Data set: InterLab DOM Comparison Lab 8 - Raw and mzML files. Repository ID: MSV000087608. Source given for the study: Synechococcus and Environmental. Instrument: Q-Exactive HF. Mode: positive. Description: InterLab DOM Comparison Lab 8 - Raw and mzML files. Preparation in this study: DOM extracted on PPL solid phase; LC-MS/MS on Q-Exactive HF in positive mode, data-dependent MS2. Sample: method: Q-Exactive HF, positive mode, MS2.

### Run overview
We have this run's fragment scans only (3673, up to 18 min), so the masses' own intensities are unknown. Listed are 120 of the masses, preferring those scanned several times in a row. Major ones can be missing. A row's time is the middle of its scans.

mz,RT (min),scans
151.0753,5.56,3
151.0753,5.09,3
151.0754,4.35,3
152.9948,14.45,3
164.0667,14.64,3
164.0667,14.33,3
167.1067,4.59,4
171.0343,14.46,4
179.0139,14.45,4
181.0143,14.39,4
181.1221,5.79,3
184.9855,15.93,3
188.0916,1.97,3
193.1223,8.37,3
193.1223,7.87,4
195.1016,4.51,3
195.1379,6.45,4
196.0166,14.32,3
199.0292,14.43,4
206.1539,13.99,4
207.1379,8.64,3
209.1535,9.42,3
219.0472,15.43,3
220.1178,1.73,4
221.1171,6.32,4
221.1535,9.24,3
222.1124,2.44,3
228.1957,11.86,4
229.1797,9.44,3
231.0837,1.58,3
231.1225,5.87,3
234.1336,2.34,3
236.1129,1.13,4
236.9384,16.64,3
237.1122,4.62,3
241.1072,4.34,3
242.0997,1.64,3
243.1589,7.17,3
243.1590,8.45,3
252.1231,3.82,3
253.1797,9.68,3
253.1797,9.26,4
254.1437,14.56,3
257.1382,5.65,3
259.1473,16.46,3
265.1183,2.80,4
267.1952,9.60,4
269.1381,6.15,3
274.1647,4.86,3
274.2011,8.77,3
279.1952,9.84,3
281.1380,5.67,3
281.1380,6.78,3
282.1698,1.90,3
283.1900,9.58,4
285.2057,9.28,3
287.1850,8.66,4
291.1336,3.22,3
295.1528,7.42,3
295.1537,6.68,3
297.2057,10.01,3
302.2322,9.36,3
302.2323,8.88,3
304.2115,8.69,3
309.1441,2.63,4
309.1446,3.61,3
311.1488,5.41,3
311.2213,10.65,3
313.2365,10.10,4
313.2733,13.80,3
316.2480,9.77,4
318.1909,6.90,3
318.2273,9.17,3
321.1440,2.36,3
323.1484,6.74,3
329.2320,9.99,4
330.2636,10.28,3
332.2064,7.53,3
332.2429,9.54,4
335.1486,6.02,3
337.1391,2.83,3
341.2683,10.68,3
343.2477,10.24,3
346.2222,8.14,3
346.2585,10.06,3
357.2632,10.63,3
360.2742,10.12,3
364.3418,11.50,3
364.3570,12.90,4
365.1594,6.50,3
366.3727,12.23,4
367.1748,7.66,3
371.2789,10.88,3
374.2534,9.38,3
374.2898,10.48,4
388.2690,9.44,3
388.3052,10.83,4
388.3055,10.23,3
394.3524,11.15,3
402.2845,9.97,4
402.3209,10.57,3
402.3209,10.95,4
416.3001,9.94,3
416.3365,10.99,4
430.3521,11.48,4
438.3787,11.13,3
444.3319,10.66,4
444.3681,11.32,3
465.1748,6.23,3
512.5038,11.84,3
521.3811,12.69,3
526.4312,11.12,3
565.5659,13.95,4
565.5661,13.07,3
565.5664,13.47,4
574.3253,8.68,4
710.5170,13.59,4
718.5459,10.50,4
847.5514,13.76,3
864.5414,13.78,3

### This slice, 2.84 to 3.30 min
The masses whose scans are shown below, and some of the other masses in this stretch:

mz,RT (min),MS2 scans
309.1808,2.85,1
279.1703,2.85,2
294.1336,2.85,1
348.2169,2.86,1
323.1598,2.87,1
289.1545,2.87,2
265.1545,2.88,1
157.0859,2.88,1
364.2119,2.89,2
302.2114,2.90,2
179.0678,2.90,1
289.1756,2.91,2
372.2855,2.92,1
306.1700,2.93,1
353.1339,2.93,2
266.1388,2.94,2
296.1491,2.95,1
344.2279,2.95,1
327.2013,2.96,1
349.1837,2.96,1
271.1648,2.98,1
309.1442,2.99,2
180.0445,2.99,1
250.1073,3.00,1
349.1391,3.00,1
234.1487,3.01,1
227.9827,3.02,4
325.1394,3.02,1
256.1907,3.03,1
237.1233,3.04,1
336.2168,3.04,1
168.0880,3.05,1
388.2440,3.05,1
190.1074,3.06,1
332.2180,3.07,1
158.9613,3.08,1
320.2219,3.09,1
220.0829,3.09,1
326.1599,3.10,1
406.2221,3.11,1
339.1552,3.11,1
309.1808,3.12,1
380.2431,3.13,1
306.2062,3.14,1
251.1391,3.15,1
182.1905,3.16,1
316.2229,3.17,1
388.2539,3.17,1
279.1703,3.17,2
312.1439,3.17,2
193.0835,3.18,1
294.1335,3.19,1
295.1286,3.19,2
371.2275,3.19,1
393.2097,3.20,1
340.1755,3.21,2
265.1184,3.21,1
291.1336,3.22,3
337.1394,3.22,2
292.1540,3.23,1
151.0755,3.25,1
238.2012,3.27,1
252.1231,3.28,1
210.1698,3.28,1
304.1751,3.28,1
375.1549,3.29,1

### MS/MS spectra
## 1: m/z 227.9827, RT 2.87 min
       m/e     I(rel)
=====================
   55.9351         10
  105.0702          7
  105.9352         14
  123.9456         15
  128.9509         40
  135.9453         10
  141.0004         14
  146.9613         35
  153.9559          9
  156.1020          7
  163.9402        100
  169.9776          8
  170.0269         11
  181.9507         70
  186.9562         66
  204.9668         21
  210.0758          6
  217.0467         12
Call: Reads as inorganic or metal-containing ion.

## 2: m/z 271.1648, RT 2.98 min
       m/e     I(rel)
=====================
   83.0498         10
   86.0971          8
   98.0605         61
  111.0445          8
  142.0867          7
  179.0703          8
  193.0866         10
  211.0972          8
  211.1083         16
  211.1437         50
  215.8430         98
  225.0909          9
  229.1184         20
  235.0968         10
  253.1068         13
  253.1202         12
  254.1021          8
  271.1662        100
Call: The ion is C13H23N2O4+. Another ion of the same compound would help confirm this.
Assigned peaks: 83.0498 C5H7O+ | 86.0971 C5H12N+ | 98.0605 C5H8NO+ | 111.0445 C6H7O2+ | 142.0867 C7H12NO2+ | 179.0703 C10H11O3+ | 193.0866 C11H13O3+ | 211.0972 C11H15O4+ | 211.1083 C10H15N2O3+ | 211.1437 C11H19N2O2+ | 229.1184 C10H17N2O4+ | 271.1662 C13H23N2O4+ precursor

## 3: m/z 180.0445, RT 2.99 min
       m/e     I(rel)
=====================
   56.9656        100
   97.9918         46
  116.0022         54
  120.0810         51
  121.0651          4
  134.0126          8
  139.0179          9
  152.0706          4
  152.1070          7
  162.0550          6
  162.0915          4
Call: Reads as calcium adduct ion (CaC6H10N3O+).

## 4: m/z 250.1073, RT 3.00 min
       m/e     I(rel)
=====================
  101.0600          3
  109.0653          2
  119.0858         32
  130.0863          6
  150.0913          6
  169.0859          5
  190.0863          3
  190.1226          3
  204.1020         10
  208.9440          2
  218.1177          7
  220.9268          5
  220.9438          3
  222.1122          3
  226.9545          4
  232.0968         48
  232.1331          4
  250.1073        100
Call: The ion is C13H16NO4+.
Assigned peaks: 101.0600 C5H9O2+ | 109.0653 C7H9O+ | 119.0858 C9H11+ | 130.0863 C6H12NO2+ | 150.0913 C9H12NO+ | 169.0859 C9H13O3+ | 190.0863 C11H12NO2+ | 204.1020 C12H14NO2+ | 222.1122 C12H16NO3+ | 232.0968 C13H14NO3+ | 250.1073 C13H16NO4+ precursor

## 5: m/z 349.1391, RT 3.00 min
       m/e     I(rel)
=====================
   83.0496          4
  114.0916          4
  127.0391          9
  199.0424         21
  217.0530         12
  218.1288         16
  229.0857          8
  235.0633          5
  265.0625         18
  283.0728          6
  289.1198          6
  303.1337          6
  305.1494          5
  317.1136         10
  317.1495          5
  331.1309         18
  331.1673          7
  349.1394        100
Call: The ion is C17H21N2O6+.
Assigned peaks: 83.0496 C5H7O+ | 114.0916 C6H12NO+ | 127.0391 C6H7O3+ | 229.0857 C14H13O3+ | 235.0633 C15H9NO2+• | 283.0728 C15H11N2O4+ | 289.1198 C15H17N2O4+ | 303.1337 C16H19N2O4+ | 305.1494 C16H21N2O4+ | 317.1136 C16H17N2O5+ | 349.1394 C17H21N2O6+ precursor

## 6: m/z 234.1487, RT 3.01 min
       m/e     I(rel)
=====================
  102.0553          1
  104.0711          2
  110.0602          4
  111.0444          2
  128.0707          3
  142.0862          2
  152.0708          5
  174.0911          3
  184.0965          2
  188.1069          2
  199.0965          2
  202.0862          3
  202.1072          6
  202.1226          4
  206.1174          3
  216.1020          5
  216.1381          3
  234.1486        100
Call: The ion is C14H20NO2+.
Assigned peaks: 102.0553 C4H8NO2+ | 104.0711 C4H10NO2+ | 110.0602 C6H8NO+ | 111.0444 C6H7O2+ | 128.0707 C6H10NO2+ | 142.0862 C7H12NO2+ | 152.0708 C8H10NO2+ | 174.0911 C11H12NO+ | 188.1069 C12H14NO+ | 202.1226 C13H16NO+ | 206.1174 C12H16NO2+ | 216.1381 C14H18NO+ | 234.1486 C14H20NO2+ precursor

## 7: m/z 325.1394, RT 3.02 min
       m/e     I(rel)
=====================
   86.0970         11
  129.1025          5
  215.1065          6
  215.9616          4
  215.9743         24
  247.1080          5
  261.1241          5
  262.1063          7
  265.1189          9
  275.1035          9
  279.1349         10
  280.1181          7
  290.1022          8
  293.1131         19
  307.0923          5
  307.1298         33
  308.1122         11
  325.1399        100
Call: The ion is C15H21N2O6+.
Assigned peaks: 86.0970 C5H12N+ | 129.1025 C6H13N2O+ | 215.1065 C14H15O2+ | 247.1080 C13H15N2O3+ | 261.1241 C14H17N2O3+ | 265.1189 C13H17N2O4+ | 275.1035 C14H15N2O4+ | 279.1349 C14H19N2O4+ | 280.1181 C14H18NO5+ | 290.1022 C15H16NO5+ | 293.1131 C14H17N2O5+ | 307.1298 C15H19N2O5+ | 325.1399 C15H21N2O6+ precursor

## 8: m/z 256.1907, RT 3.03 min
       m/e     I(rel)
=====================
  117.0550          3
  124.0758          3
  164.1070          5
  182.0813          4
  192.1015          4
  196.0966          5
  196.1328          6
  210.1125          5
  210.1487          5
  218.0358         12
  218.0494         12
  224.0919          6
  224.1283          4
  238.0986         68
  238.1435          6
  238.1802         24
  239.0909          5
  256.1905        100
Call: Ion formula probably C14H26NO3+. This scan alone may not settle the call.

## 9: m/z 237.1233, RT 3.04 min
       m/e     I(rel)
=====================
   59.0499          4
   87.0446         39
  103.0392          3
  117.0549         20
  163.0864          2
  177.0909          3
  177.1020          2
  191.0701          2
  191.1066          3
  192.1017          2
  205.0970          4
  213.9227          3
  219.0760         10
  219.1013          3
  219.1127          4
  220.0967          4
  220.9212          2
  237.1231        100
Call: The ion is C12H17N2O3+.
Assigned peaks: 59.0499 C3H7O+ | 87.0446 C4H7O2+ | 103.0392 C4H7O3+ | 117.0549 C5H9O3+ | 163.0864 C9H11N2O+ | 177.0909 C11H13O2+ | 177.1020 C10H13N2O+ | 191.0701 C11H11O3+ | 192.1017 C11H14NO2+ | 205.0970 C11H13N2O2+ | 219.1127 C12H15N2O2+ | 220.0967 C12H14NO3+ | 237.1231 C12H17N2O3+ precursor

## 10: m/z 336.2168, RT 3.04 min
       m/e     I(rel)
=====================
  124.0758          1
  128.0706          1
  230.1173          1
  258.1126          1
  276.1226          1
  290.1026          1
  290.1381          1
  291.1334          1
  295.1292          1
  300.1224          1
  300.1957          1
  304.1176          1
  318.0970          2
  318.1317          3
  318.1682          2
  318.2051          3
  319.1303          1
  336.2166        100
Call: Ion formula probably C19H30NO4+. This scan alone may not settle the call.

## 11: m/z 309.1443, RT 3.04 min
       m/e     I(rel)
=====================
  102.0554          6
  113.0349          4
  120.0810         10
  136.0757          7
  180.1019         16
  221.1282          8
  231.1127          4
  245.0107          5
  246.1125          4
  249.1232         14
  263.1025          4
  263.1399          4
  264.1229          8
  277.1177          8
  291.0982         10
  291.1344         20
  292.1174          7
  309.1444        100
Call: The ion is C15H21N2O5+.
Assigned peaks: 102.0554 C4H8NO2+ | 113.0349 C4H5N2O2+ | 120.0810 C8H10N+ | 136.0757 C8H10NO+ | 180.1019 C10H14NO2+ | 221.1282 C12H17N2O2+ | 231.1127 C13H15N2O2+ | 246.1125 C14H16NO3+ | 249.1232 C13H17N2O3+ | 263.1025 C13H15N2O4+ | 263.1399 C14H19N2O3+ | 264.1229 C14H18NO4+ | 291.1344 C15H19N2O4+ | 309.1444 C15H21N2O5+ precursor

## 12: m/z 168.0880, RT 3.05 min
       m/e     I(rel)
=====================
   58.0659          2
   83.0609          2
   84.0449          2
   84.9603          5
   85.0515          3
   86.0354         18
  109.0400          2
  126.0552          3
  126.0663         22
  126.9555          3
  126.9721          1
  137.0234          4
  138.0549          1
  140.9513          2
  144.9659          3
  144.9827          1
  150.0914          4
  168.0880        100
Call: Likely formula C6H9N5O ([M+H]+, ion C6H10N5O+).
Chance of each structure for C6H9N5O [M+H]+: n-cyclopropylammeline, Nc1nc(O)nc(NC2CC2)n1: 0.11 | something else: 0.89
Assigned peaks: 58.0659 C3H8N+ | 83.0609 C4H7N2+ | 84.0449 C4H6NO+ | 109.0400 C5H5N2O+ | 126.0663 C5H8N3O+ | 168.0880 C6H10N5O+ precursor

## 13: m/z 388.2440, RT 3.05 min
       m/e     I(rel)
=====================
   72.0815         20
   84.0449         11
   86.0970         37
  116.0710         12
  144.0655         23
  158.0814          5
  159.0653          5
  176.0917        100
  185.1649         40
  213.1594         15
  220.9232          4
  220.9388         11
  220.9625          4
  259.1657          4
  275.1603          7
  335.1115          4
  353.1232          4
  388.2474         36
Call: Likely formula C18H33N3O6 ([M+H]+, ion C18H34N3O6+). Class: Polypeptides.
Assigned peaks: 72.0815 C4H10N+ | 84.0449 C4H6NO+ | 86.0970 C5H12N+ | 116.0710 C5H10NO2+ | 144.0655 C6H10NO3+ | 158.0814 C7H12NO3+ | 159.0653 C7H11O4+ | 176.0917 C7H14NO4+ | 185.1649 C10H21N2O+ | 213.1594 C11H21N2O2+ | 259.1657 C12H23N2O4+ | 275.1603 C12H23N2O5+ | 388.2474 C18H34N3O6+ precursor

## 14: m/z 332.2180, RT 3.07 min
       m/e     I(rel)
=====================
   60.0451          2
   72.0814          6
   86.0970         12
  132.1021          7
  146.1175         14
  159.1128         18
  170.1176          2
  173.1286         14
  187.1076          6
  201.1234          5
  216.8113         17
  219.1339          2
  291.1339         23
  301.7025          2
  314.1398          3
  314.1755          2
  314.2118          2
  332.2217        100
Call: Small ions: 173.1286 C8H17N2O2+, 170.1176 C9H16NO2+, 159.1128 C7H15N2O2+, 146.1175 C7H16NO2+, 132.1021 C6H14NO2+, 86.0970 C5H12N+, 72.0814 C4H10N+. Often a marker: 86.0970 (leucine or isoleucine immonium); isomers are possible.

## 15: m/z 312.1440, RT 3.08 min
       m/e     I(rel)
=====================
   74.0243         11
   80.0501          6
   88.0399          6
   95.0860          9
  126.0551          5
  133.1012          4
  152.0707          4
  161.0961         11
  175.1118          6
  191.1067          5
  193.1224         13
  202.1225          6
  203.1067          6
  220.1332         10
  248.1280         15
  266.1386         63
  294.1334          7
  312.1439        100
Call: Neutral formula C15H21NO6 ([M+H]+); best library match 3-Pyrrolidineacetic acid, 2-carboxy-4-[(1Z,3E,5R)-5-carboxy-1-methyl-1,3-hexadien-1-yl]-, (2S,3S,4S)-, SMILES C(C)(=CC=CC(C)C(=O)O)C1CNC(C(=O)O)C1CC(=O)O. Belongs to Organic acids and derivatives > Carboxylic acids and derivatives.
Assigned peaks: 74.0243 C2H4NO2+ | 80.0501 C5H6N+ | 88.0399 C3H6NO2+ | 95.0860 C7H11+ | 126.0551 C6H8NO2+ | 133.1012 C10H13+ | 152.0707 C8H10NO2+ | 161.0961 C11H13O+ | 175.1118 C12H15O+ | 191.1067 C12H15O2+ | 193.1224 C12H17O2+ | 202.1225 C13H16NO+ | 203.1067 C13H15O2+ | 220.1332 C13H18NO2+ | 248.1280 C14H18NO3+ | 266.1386 C14H20NO4+ | 294.1334 C15H20NO5+ | 312.1439 C15H22NO6+ precursor

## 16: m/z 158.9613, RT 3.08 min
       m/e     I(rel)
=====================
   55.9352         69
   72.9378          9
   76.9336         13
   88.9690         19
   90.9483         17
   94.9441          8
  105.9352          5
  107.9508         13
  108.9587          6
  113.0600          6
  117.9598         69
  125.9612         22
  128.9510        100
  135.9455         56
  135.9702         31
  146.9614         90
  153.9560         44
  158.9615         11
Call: Reads as salt cluster ion.

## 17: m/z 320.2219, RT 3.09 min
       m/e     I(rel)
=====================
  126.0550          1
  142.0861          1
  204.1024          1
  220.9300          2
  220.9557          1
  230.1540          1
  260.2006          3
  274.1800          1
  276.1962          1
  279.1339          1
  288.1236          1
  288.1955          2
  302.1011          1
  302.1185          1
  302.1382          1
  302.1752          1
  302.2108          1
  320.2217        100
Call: Ion formula probably C19H30NO3+.

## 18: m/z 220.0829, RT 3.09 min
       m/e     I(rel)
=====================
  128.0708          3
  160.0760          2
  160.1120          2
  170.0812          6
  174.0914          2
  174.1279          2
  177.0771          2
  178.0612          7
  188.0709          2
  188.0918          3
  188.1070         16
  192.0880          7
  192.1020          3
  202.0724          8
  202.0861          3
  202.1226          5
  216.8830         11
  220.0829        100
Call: Ion formula probably C9H10N5O2+. The call may need more than this one scan.

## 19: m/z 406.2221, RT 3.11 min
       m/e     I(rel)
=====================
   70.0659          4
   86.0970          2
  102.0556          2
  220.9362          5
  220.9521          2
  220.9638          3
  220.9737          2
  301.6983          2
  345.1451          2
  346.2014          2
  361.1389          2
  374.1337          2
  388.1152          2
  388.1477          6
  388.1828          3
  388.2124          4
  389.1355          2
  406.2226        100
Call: Mass differences fit H2O to 388.2124, C2H4O2 to 346.2014. Small ions: 102.0556 C4H8NO2+, 86.0970 C5H12N+. Often a marker: 86.0970 (leucine or isoleucine immonium); isomers are possible.

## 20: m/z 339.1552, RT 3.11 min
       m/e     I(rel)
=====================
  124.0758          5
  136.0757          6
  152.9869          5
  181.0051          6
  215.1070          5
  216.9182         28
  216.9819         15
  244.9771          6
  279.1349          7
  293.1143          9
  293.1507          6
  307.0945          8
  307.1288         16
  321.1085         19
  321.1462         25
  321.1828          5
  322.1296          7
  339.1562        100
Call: Ion formula probably C16H23N2O6+. This scan alone may not settle the call.
Chance of each structure for C16H22N2O6 [M+H]+: Pyriferine b, C=C1CCC(OC)C(=O)C1=C(O)C1(C)NC(=O)CCC(N)C(=O)O1: 0.11 | something else: 0.89
Assigned peaks: 124.0758 C7H10NO+ | 136.0757 C8H10NO+ | 215.1070 C14H15O2+ | 279.1349 C14H19N2O4+ | 293.1143 C14H17N2O5+ | 293.1507 C15H21N2O4+ | 307.1288 C15H19N2O5+ | 321.1462 C16H21N2O5+ | 322.1296 C16H20NO6+ | 339.1562 C16H23N2O6+ precursor

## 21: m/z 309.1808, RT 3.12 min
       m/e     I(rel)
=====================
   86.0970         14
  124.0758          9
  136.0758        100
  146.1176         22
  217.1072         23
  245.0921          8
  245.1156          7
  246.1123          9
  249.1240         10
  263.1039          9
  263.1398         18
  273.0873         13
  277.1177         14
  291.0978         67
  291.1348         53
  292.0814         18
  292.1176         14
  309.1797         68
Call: Likely formula C16H24N2O4 ([M+H]+, ion C16H25N2O4+).

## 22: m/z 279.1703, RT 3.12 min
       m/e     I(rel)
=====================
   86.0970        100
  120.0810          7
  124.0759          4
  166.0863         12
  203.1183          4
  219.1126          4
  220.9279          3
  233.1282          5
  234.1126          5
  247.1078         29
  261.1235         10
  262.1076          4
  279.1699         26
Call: [M+H]+ of C15H22N2O3; a weak lead is H-Leu-Phe-OH, CC(C)CC(N)C(=O)NC(Cc1ccccc1)C(=O)O or something close to it. Class: Carboxylic acids and derivatives.
Chance of each structure for C15H22N2O3 [M+H]+: H-Leu-Phe-OH, CC(C)CC(N)C(=O)NC(Cc1ccccc1)C(=O)O: 0.26 | H-Ile-Phe, CCC(C)C(N)C(=O)NC(Cc1ccccc1)C(=O)O: 0.07 | something else: 0.67
Assigned peaks: 86.0970 C5H12N+ | 120.0810 C8H10N+ | 166.0863 C9H12NO2+ | 203.1183 C12H15N2O+ | 233.1282 C13H17N2O2+ | 234.1126 C13H16NO3+ | 279.1699 C15H23N2O3+ precursor

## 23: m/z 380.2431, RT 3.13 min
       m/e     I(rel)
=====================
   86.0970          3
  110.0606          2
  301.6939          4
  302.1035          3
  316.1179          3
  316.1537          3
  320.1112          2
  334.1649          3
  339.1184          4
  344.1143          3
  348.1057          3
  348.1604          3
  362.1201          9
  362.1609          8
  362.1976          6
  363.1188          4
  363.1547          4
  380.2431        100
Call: Small ions: 110.0606 C6H8NO+, 86.0970 C5H12N+. Often a marker: 86.0970 (leucine or isoleucine immonium); isomers are possible.

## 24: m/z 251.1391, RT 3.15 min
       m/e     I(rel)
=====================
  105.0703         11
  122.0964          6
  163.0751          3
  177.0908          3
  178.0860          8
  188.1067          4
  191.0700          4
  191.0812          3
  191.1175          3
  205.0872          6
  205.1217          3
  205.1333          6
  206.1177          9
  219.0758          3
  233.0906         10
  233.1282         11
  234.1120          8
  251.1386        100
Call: Likely formula C13H18N2O3 ([M+H]+, ion C13H19N2O3+).
Chance of each structure for C13H18N2O3 [M+H]+: 2-amino-5-oxo-5-(2-phenylethylamino)pentanoic acid, NC(CCC(=O)NCCc1ccccc1)C(=O)O (in silico): 0.08 | 2-amino-5-[(3-methylphenyl)methylamino]-5-oxopentanoic acid, Cc1cccc(CNC(=O)CCC(N)C(=O)O)c1 (in silico): 0.03 | 5-amino-5-oxo-4-(2-phenylethylamino)pentanoic acid, NC(=O)C(CCC(=O)O)NCCc1ccccc1: 0.03 | something else: 0.86
Assigned peaks: 105.0703 C8H9+ | 122.0964 C8H12N+ | 163.0751 C10H11O2+ | 177.0908 C11H13O2+ | 178.0860 C10H12NO2+ | 188.1067 C12H14NO+ | 191.0700 C11H11O3+ | 191.0812 C10H11N2O2+ | 191.1175 C11H15N2O+ | 205.0872 C12H13O3+ | 205.1333 C12H17N2O+ | 206.1177 C12H16NO2+ | 233.1282 C13H17N2O2+ | 251.1386 C13H19N2O3+ precursor

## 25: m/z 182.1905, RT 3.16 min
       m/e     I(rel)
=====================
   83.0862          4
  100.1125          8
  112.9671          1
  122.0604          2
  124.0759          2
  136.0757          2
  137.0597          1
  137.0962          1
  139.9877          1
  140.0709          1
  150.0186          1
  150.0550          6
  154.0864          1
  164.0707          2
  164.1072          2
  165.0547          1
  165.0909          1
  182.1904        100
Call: The ion is C12H24N+.

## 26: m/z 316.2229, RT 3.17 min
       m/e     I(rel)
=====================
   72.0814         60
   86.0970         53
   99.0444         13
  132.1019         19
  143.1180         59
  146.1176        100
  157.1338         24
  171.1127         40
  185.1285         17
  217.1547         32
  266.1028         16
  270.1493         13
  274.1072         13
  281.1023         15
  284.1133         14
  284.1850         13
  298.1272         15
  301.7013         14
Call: Likely formula C15H29N3O4 ([M+H]+, ion C15H30N3O4+).
Assigned peaks: 72.0814 C4H10N+ | 86.0970 C5H12N+ | 99.0444 C5H7O2+ | 132.1019 C6H14NO2+ | 143.1180 C7H15N2O+ | 146.1176 C7H16NO2+ | 157.1338 C8H17N2O+ | 171.1127 C8H15N2O2+ | 185.1285 C9H17N2O2+ | 217.1547 C10H21N2O3+

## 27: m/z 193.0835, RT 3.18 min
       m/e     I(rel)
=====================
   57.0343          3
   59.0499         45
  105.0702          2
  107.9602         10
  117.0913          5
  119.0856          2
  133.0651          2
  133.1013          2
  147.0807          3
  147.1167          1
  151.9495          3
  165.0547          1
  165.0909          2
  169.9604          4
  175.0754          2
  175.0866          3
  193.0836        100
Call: Ion formula probably C9H14NaO3+. The call may need more than this one scan.
Assigned peaks: 57.0343 C3H5O+ | 59.0499 C3H7O+ | 105.0702 C8H9+ | 117.0913 C6H13O2+ | 133.0651 C9H9O+ | 193.0836 C9H14NaO3+ precursor

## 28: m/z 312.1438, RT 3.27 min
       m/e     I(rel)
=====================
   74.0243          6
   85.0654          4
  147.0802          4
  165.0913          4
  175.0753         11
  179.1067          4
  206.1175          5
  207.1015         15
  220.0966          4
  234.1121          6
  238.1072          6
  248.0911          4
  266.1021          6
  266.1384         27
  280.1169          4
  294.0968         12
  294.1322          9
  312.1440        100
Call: Likely formula C15H21NO6 ([M+H]+, ion C15H22NO6+).
Chance of each structure for C15H21NO6 [M+H]+: Domoic acid, CC(=CC=CC(C)C(=O)O)C1CNC(C(=O)O)C1CC(=O)O: 0.21 | something else: 0.79
Assigned peaks: 74.0243 C2H4NO2+ | 85.0654 C5H9O+ | 147.0802 C10H11O+ | 165.0913 C10H13O2+ | 175.0753 C11H11O2+ | 179.1067 C11H15O2+ | 206.1175 C12H16NO2+ | 207.1015 C12H15O3+ | 220.0966 C12H14NO3+ | 234.1121 C13H16NO3+ | 238.1072 C12H16NO4+ | 266.1021 C13H16NO5+ | 266.1384 C14H20NO4+ | 312.1440 C15H22NO6+ precursor

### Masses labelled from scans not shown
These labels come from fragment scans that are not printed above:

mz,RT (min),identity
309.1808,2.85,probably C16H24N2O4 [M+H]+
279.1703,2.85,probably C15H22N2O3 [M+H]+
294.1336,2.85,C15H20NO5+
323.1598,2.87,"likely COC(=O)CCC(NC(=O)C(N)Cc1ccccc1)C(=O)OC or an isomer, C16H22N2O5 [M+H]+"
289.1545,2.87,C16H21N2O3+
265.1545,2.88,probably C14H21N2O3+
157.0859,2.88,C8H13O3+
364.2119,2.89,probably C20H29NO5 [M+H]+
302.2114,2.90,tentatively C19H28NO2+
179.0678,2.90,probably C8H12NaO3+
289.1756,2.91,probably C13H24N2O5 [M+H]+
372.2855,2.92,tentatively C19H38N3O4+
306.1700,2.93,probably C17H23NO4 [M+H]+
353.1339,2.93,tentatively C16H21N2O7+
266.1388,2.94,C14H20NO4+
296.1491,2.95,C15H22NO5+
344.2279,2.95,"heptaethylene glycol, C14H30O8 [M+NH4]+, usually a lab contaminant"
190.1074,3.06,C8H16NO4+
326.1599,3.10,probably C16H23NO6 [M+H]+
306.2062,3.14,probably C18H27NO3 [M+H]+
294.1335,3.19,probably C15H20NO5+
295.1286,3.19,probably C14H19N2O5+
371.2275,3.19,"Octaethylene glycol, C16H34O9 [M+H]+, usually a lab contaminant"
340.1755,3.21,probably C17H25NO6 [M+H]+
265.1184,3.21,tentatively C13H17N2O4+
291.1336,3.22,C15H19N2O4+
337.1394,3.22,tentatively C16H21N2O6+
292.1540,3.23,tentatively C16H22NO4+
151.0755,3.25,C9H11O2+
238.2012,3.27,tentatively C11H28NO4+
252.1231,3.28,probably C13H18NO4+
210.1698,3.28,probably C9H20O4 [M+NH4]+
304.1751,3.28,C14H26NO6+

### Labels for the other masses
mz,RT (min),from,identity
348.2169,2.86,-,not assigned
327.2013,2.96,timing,"probably [M+H]+ of the molecule that gives 344.2279 (heptaethylene glycol), usually a lab contaminant"
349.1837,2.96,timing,"probably [M+Na]+ of the molecule that gives 344.2279 (heptaethylene glycol), usually a lab contaminant"
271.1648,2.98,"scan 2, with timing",probably [M+H-H2O]+ of the molecule that gives 289.1756 (C13H24N2O5)
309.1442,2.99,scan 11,C15H21N2O5+
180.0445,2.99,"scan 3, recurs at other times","probably a calcium adduct ion (perhaps background, or a peak's tail)"
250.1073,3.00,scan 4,C13H16NO4+
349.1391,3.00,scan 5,C17H21N2O6+
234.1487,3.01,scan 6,C14H20NO2+
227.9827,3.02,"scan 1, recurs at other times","probably an inorganic or metal-containing ion (perhaps background, or a peak's tail)"
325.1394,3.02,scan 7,C15H21N2O6+
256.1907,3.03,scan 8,tentatively C14H26NO3+
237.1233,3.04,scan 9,C12H17N2O3+
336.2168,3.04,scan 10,tentatively C19H30NO4+
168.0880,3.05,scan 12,probably C6H9N5O [M+H]+
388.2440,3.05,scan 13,probably C18H33N3O6 [M+H]+
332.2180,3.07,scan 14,not assigned
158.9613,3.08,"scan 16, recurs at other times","probably a salt cluster ion (perhaps background, or a peak's tail)"
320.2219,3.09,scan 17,tentatively C19H30NO3+
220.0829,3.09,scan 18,tentatively C9H10N5O2+
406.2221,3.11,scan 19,not assigned
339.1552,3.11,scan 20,tentatively C16H23N2O6+
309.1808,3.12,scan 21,probably C16H24N2O4 [M+H]+
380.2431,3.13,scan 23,not assigned
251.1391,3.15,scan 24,probably C13H18N2O3 [M+H]+
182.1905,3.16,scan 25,probably C12H24N+
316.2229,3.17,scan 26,probably C15H29N3O4 [M+H]+
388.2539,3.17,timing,"probably [M+NH4]+ of the molecule that gives 371.2275 (Octaethylene glycol), usually a lab contaminant"
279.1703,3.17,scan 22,"tentatively H-Leu-Phe-OH or an isomer, C15H22N2O3 [M+H]+"
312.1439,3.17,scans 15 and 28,"putatively 3-Pyrrolidineacetic acid, 2-carboxy-4-[(1Z,3E,5R)-5-carboxy-1-methyl-1,3-hexadien-1-yl]-, (2S,3S,4S)-, C15H21NO6 [M+H]+"
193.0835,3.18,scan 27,tentatively C9H14NaO3+
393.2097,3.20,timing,"probably [M+Na]+ of the molecule that gives 371.2275 (Octaethylene glycol), usually a lab contaminant"
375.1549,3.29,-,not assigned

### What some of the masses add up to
- At 2.91 min, 2 masses probably come from one molecule, C13H24N2O5: 289.1756 [M+H]+ and 271.1648 [M+H-H2O]+.
- At 2.95 min, 3 masses probably come from one molecule, heptaethylene glycol (C14H30O8), usually a lab contaminant: 344.2279 [M+NH4]+, 327.2013 [M+H]+ and 349.1837 [M+Na]+.
- At 3.19 min, 3 masses probably come from one molecule, Octaethylene glycol (C16H34O9), usually a lab contaminant: 371.2275 [M+H]+, 393.2097 [M+Na]+ and 388.2539 [M+NH4]+.